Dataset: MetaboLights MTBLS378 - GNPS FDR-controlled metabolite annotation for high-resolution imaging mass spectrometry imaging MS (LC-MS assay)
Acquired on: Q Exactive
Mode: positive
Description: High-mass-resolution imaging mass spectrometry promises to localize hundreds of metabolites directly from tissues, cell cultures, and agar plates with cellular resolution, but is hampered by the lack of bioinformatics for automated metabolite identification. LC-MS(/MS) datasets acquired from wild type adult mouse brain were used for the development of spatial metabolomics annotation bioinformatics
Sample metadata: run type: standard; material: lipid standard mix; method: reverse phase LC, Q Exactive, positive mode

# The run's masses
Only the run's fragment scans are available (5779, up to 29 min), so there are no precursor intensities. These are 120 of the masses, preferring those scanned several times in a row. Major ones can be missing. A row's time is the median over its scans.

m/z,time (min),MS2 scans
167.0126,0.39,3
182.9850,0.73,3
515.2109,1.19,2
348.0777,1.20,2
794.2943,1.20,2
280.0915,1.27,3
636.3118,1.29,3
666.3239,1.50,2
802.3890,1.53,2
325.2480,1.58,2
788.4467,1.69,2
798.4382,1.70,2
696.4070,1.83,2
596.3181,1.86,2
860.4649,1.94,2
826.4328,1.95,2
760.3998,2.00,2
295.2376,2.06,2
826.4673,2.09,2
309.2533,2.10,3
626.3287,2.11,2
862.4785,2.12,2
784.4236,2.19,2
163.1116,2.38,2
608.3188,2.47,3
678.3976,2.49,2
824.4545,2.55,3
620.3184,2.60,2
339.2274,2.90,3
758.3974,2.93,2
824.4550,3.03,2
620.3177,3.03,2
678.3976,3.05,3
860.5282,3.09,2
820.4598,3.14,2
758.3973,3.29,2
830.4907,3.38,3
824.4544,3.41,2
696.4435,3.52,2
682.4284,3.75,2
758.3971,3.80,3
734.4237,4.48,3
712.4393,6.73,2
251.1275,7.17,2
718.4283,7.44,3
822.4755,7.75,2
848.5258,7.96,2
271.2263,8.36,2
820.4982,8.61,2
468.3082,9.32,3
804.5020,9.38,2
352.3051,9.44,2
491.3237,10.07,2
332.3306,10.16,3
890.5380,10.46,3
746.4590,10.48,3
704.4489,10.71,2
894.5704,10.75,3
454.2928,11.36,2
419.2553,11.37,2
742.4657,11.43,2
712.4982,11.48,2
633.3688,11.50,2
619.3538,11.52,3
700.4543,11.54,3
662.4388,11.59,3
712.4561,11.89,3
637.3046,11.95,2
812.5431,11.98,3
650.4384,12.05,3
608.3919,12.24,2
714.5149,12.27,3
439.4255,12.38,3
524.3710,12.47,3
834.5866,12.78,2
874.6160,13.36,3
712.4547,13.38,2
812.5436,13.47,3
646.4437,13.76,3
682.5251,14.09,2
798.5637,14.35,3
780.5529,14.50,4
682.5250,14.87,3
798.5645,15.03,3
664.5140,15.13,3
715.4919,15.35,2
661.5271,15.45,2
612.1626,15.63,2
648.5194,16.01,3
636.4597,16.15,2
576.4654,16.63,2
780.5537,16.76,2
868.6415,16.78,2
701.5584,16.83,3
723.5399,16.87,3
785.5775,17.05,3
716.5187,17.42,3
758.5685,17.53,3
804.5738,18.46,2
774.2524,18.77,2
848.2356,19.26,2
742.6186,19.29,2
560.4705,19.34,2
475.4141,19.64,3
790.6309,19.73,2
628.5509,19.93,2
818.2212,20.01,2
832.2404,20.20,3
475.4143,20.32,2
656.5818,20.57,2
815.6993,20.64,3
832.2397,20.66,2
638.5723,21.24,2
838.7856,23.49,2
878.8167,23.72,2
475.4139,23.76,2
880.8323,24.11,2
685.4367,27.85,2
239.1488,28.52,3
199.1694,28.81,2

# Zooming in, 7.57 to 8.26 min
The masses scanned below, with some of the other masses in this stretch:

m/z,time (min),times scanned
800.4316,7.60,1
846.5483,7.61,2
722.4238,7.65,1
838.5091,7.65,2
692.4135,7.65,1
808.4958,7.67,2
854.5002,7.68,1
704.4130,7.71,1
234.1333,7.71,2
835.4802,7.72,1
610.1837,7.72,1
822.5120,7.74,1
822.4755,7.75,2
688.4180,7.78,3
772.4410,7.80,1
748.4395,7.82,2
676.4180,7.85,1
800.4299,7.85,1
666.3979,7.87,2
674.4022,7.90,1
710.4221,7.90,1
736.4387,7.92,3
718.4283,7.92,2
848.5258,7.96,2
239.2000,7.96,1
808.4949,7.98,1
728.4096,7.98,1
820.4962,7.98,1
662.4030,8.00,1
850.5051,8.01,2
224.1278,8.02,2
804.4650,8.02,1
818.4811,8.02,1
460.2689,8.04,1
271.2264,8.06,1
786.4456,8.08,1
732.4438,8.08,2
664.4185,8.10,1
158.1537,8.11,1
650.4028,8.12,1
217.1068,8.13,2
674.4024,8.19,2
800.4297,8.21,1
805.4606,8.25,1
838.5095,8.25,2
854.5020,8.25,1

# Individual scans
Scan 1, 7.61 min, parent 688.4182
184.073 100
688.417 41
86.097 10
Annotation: Likely the lipid PS 29:3 (C35H62NO10P, [M+H]+). Estimated probability 0.81.
Peak assignments:
m/z 86.097 C5H12N+
m/z 688.417 C35H63NO10P+ precursor

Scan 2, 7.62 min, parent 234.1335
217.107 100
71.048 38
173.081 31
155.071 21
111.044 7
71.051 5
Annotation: Likely Lactone G (AA-DEG), O=C1CCCCC(=O)OCCOCCO1 or a close isomer (C10H16O5, [M+NH4]+). Estimated probability 0.79.
Candidates for C10H16O5 [M+NH4]+, with the chance of each:
0.41 Lactone G (AA-DEG), O=C1CCCCC(=O)OCCOCCO1
0.59 other
Peak assignments:
m/z 111.044 C6H7O2+
m/z 155.071 C8H11O3+
m/z 173.081 C8H13O4+ (loss of C2H7NO)
m/z 217.107 C10H17O5+ (loss of NH3)

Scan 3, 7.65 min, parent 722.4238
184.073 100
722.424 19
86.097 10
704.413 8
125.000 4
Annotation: Ranked ion formulas (unconfirmed): C35H65NO12P+ 0.88. If right, neutral C35H64NO12P, [M+H]+. Under C35H65NO12P+: fragment formulas: 704.413 C35H63NO11P+, 86.097 C5H12N+.

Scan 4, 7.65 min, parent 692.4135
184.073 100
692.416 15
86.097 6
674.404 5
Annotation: Likely formula C34H62NO11P ([M+H]+, ion C34H63NO11P+). Estimated probability 0.85. Class: Glycerophospholipids.
Peak assignments:
m/z 86.097 C5H12N+
m/z 674.404 C34H61NO10P+ (loss of H2O)
m/z 692.416 C34H63NO11P+ precursor

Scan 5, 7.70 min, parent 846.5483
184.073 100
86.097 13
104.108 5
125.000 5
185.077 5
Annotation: A weak lead: PC 36:4;O4, C44H80NO12P, [M+H]+. Estimated probability 0.51.
Peak assignments:
m/z 86.097 C5H12N+
m/z 104.108 C5H14NO+

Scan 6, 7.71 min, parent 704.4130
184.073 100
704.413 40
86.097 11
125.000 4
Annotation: Best ion formula, uncertain: C35H63NO11P+.
Peak assignments:
m/z 86.097 C5H12N+
m/z 704.413 C35H63NO11P+ precursor

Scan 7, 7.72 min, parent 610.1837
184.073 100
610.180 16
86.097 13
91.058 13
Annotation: Likely siloxane background ion. This scan alone may not settle the call. Estimated probability 0.93.

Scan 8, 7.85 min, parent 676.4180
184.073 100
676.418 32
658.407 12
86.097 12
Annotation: Likely the lipid PC 26:3;O2 (C34H62NO10P, [M+H]+). Estimated probability 0.86.
Peak assignments:
m/z 86.097 C5H12N+
m/z 676.418 C34H63NO10P+ precursor

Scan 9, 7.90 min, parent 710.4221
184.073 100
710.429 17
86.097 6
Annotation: Fragments with one fitting formula: 86.097 C5H12N+. Ranked ion formulas (unconfirmed): C34H65NO12P+ 0.19.

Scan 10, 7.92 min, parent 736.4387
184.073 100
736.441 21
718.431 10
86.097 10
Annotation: Precursor loses H2O to 718.431. Fragments with one fitting formula: 86.097 C5H12N+.

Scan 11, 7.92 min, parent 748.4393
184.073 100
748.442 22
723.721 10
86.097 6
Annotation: Fragments with one fitting formula: 86.097 C5H12N+. Ranked ion formulas (unconfirmed): C37H67NO12P+ 0.28.

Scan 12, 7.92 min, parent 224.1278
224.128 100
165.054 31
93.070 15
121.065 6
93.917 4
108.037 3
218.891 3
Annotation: Ion formula C12H18NO3+; adduct and structure open. This scan alone may not settle the call. Estimated probability 0.97.
Peak assignments:
m/z 93.070 C7H9+ (loss of C5H9NO3)
m/z 121.065 C8H9O+ (loss of C4H9NO2)
m/z 165.054 C9H9O3+ (loss of C3H9N)
m/z 224.128 C12H18NO3+ precursor

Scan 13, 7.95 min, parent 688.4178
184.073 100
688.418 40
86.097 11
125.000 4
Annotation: Likely formula C35H62NO10P ([M+H]+, ion C35H63NO10P+). Estimated probability 0.86.
Peak assignments:
m/z 86.097 C5H12N+
m/z 688.418 C35H63NO10P+ precursor

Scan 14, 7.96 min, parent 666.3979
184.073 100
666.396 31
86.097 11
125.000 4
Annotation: Likely the lipid PC 24:2;O3 (C32H60NO11P, [M+H]+). Estimated probability 0.83.
Peak assignments:
m/z 86.097 C5H12N+
m/z 666.396 C32H61NO11P+ precursor

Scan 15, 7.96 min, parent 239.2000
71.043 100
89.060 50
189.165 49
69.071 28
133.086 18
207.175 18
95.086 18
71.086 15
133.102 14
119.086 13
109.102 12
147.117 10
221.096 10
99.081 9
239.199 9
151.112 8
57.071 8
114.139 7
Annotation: Best ion formula, uncertain: C15H27O2+. Estimated probability 0.79.
Candidates, with the chance of each:
0.11 COC1CCCCC1C1(C)OC1CC=C(C)C as [M+H]+
0.08 10-methoxy-7-methyltrideca-4,6,12-trien-1-ol, C=CCC(CCC(C)=CC=CCCCO)OC as [M+H]+
0.06 Lyngbic acid, CCCCCCCC(CC=CCCC(=O)O)OC as [M+H-H2O]+
0.75 other
Peak assignments:
m/z 57.071 C4H9+ (loss of C11H18O2)
m/z 69.071 C5H9+ (loss of C10H18O2)
m/z 71.086 C5H11+ (loss of C10H16O2)
m/z 95.086 C7H11+ (loss of C8H16O2)
m/z 99.081 C6H11O+ (loss of C9H16O)
m/z 109.102 C8H13+ (loss of C7H14O2)
m/z 119.086 C9H11+
m/z 151.112 C10H15O+ (loss of C5H12O)
m/z 189.165 C14H21+
m/z 207.175 C14H23O+ (loss of CH4O)

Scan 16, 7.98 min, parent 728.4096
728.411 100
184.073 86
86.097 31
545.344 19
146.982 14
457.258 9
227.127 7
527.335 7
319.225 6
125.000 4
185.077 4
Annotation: Best ion formula, uncertain: C35H64NNaO11P+. Another ion of the same compound would help confirm this. Estimated probability 0.69.
Peak assignments:
m/z 86.097 C5H12N+
m/z 146.982 C2H5NaO4P+
m/z 227.127 C10H20NaO4+
m/z 319.225 C18H32NaO3+
m/z 728.411 C35H64NNaO11P+ precursor

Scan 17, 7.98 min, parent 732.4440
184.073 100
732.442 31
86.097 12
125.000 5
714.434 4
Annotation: Best ion formula, uncertain: C37H67NO11P+. Estimated probability 0.65.
Peak assignments:
m/z 86.097 C5H12N+
m/z 714.434 C37H65NO10P+ (loss of H2O)
m/z 732.442 C37H67NO11P+ precursor

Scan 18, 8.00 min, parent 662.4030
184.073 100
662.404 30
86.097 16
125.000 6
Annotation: Best ion formula, uncertain: C33H61NO10P+.
Peak assignments:
m/z 86.097 C5H12N+
m/z 662.404 C33H61NO10P+ precursor

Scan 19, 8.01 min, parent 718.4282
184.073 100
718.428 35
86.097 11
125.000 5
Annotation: Likely the lipid PC 28:4;O3 (C36H64NO11P, [M+H]+). Estimated probability 0.74.
Peak assignments:
m/z 86.097 C5H12N+
m/z 718.428 C36H65NO11P+ precursor

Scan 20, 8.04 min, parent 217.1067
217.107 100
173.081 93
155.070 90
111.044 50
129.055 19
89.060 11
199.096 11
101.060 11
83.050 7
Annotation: Tentatively Lactone G (AA-DEG), O=C1CCCCC(=O)OCCOCCO1 (C10H16O5, [M+H]+). Estimated probability 0.62.
Candidates for C10H16O5 [M+H]+, with the chance of each:
0.62 Lactone G (AA-DEG), O=C1CCCCC(=O)OCCOCCO1
0.38 other
Peak assignments:
m/z 83.050 C5H7O+ (loss of C5H10O4)
m/z 89.060 C4H9O2+ (loss of C6H8O3)
m/z 101.060 C5H9O2+ (loss of C5H8O3)
m/z 111.044 C6H7O2+ (loss of C4H10O3)
m/z 129.055 C6H9O3+ (loss of C4H8O2)
m/z 155.070 C8H11O3+ (loss of C2H6O2)
m/z 173.081 C8H13O4+ (loss of C2H4O)
m/z 199.096 C10H15O4+ (loss of H2O)
m/z 217.107 C10H17O5+ precursor

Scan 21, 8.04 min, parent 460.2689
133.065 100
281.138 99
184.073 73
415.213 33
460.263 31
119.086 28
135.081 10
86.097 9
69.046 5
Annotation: Precursor loses C2H7N to 415.213. Fragments with one fitting formula: 135.081 C9H11O+, 119.086 C9H11+, 86.097 C5H12N+.

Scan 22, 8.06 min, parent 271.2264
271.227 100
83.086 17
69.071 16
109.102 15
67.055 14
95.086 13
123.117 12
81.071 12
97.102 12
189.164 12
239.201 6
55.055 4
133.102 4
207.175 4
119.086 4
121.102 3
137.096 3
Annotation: Ion formula C16H31O3+; adduct and structure open. Estimated probability 0.95.
Peak assignments:
m/z 55.055 C4H7+
m/z 67.055 C5H7+
m/z 69.071 C5H9+
m/z 81.071 C6H9+ (loss of C10H22O3)
m/z 83.086 C6H11+ (loss of C10H20O3)
m/z 95.086 C7H11+ (loss of C9H20O3)
m/z 97.102 C7H13+ (loss of C9H18O3)
m/z 109.102 C8H13+ (loss of C8H18O3)
m/z 119.086 C9H11+
m/z 121.102 C9H13+
m/z 123.117 C9H15+ (loss of C7H16O3)
m/z 133.102 C10H13+
m/z 137.096 C9H13O+
m/z 189.164 C14H21+
m/z 207.175 C14H23O+
m/z 239.201 C15H27O2+ (loss of CH4O)
m/z 271.227 C16H31O3+ precursor

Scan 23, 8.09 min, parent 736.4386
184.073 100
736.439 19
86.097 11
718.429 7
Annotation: Best ion formula, uncertain: C36H67NO12P+. Another ion of the same compound would help confirm this. Estimated probability 0.60.
Peak assignments:
m/z 86.097 C5H12N+
m/z 736.439 C36H67NO12P+ precursor

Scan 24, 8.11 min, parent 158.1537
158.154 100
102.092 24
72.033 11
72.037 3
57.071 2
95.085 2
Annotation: Likely formula C9H19NO ([M+H]+, ion C9H20NO+). Estimated probability 0.90.
Candidates for C9H19NO [M+H]+, with the chance of each:
0.46 N,N-dibutylformamide, CCCCN(C=O)CCCC
0.06 N-tert-butyl-2,2-dimethylpropanamide, CC(C)(C)NC(=O)C(C)(C)C
0.05 N-butyl-N-(2-methylpropyl)formamide, CCCCN(C=O)CC(C)C
0.43 other
Peak assignments:
m/z 57.071 C4H9+ (loss of C5H11NO)
m/z 95.085 C7H11+
m/z 102.092 C5H12NO+ (loss of C4H8)
m/z 158.154 C9H20NO+ precursor

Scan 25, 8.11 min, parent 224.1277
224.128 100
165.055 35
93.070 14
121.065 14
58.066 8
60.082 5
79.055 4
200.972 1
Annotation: Ion formula C12H18NO3+; adduct and structure open. Estimated probability 1.00.
Peak assignments:
m/z 58.066 C3H8N+ (loss of C9H10O3)
m/z 60.082 C3H10N+ (loss of C9H8O3)
m/z 79.055 C6H7+ (loss of C6H11NO3)
m/z 93.070 C7H9+ (loss of C5H9NO3)
m/z 121.065 C8H9O+ (loss of C4H9NO2)
m/z 165.055 C9H9O3+ (loss of C3H9N)
m/z 224.128 C12H18NO3+ precursor

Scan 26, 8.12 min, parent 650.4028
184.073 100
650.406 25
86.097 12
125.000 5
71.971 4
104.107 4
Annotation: Lipid PC 24:2;O2 (C32H61NO10P, [M]+); chains and positions are not fixed. Estimated probability 0.94.
Peak assignments:
m/z 86.097 C5H12N+
m/z 104.107 C5H14NO+
m/z 650.406 C32H61NO10P+ precursor

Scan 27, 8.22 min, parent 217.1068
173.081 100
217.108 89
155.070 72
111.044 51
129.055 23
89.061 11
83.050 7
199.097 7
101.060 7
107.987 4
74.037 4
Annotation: Ion formula C10H17O5+; adduct and structure open. Estimated probability 0.99.
Peak assignments:
m/z 83.050 C5H7O+ (loss of C5H10O4)
m/z 89.061 C4H9O2+ (loss of C6H8O3)
m/z 101.060 C5H9O2+ (loss of C5H8O3)
m/z 111.044 C6H7O2+ (loss of C4H10O3)
m/z 129.055 C6H9O3+ (loss of C4H8O2)
m/z 155.070 C8H11O3+ (loss of C2H6O2)
m/z 173.081 C8H13O4+ (loss of C2H4O)
m/z 199.097 C10H15O4+ (loss of H2O)
m/z 217.108 C10H17O5+ precursor

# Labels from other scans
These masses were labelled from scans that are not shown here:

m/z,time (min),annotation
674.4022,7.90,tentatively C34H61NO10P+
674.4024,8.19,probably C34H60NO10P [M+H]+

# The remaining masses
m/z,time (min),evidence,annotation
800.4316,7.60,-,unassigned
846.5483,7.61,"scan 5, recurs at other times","tentatively PC 36:4;O4, C44H80NO12P [M+H]+ (perhaps background, or a peak's tail)"
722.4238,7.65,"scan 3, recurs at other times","unassigned (perhaps background, or a peak's tail)"
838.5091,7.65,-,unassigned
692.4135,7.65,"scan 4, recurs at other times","probably C34H62NO11P [M+H]+ (perhaps background, or a peak's tail)"
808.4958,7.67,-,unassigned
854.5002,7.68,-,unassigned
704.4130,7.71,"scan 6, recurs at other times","tentatively C35H63NO11P+ (perhaps background, or a peak's tail)"
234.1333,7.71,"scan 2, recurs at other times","likely Lactone G (AA-DEG) or an isomer, C10H16O5 [M+NH4]+, usually a lab contaminant (perhaps background, or a peak's tail)"
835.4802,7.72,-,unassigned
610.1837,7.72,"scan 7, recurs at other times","probably a siloxane background ion (perhaps background, or a peak's tail)"
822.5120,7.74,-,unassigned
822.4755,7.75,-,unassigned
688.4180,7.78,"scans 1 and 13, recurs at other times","likely PS 29:3, C35H62NO10P [M+H]+ (perhaps background, or a peak's tail)"
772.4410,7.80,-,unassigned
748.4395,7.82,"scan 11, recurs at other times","unassigned (perhaps background, or a peak's tail)"
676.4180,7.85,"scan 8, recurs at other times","likely PC 26:3;O2, C34H62NO10P [M+H]+ (perhaps background, or a peak's tail)"
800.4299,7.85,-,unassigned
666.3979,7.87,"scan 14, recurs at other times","likely PC 24:2;O3, C32H60NO11P [M+H]+ (perhaps background, or a peak's tail)"
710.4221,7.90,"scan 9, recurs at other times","unassigned (perhaps background, or a peak's tail)"
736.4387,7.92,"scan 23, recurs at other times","tentatively C36H67NO12P+ (perhaps background, or a peak's tail)"
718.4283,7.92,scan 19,"likely PC 28:4;O3, C36H64NO11P [M+H]+"
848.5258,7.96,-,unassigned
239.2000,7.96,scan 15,tentatively C15H27O2+
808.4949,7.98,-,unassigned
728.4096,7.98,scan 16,tentatively C35H64NNaO11P+
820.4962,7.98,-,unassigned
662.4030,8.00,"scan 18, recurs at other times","tentatively C33H61NO10P+ (perhaps background, or a peak's tail)"
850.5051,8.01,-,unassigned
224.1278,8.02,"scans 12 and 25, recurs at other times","probably C12H18NO3+ (perhaps background, or a peak's tail)"
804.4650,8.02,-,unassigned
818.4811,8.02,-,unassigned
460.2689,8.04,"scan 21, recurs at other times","unassigned (perhaps background, or a peak's tail)"
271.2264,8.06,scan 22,C16H31O3+
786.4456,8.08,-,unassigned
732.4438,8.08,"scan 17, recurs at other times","tentatively C37H67NO11P+ (perhaps background, or a peak's tail)"
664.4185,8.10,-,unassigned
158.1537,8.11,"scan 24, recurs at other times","probably C9H19NO [M+H]+ (perhaps background, or a peak's tail)"
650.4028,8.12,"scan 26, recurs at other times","PC 24:2;O2, C32H61NO10P [M]+ (perhaps background, or a peak's tail)"
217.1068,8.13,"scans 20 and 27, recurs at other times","tentatively Lactone G (AA-DEG), C10H16O5 [M+H]+, usually a lab contaminant (perhaps background, or a peak's tail)"
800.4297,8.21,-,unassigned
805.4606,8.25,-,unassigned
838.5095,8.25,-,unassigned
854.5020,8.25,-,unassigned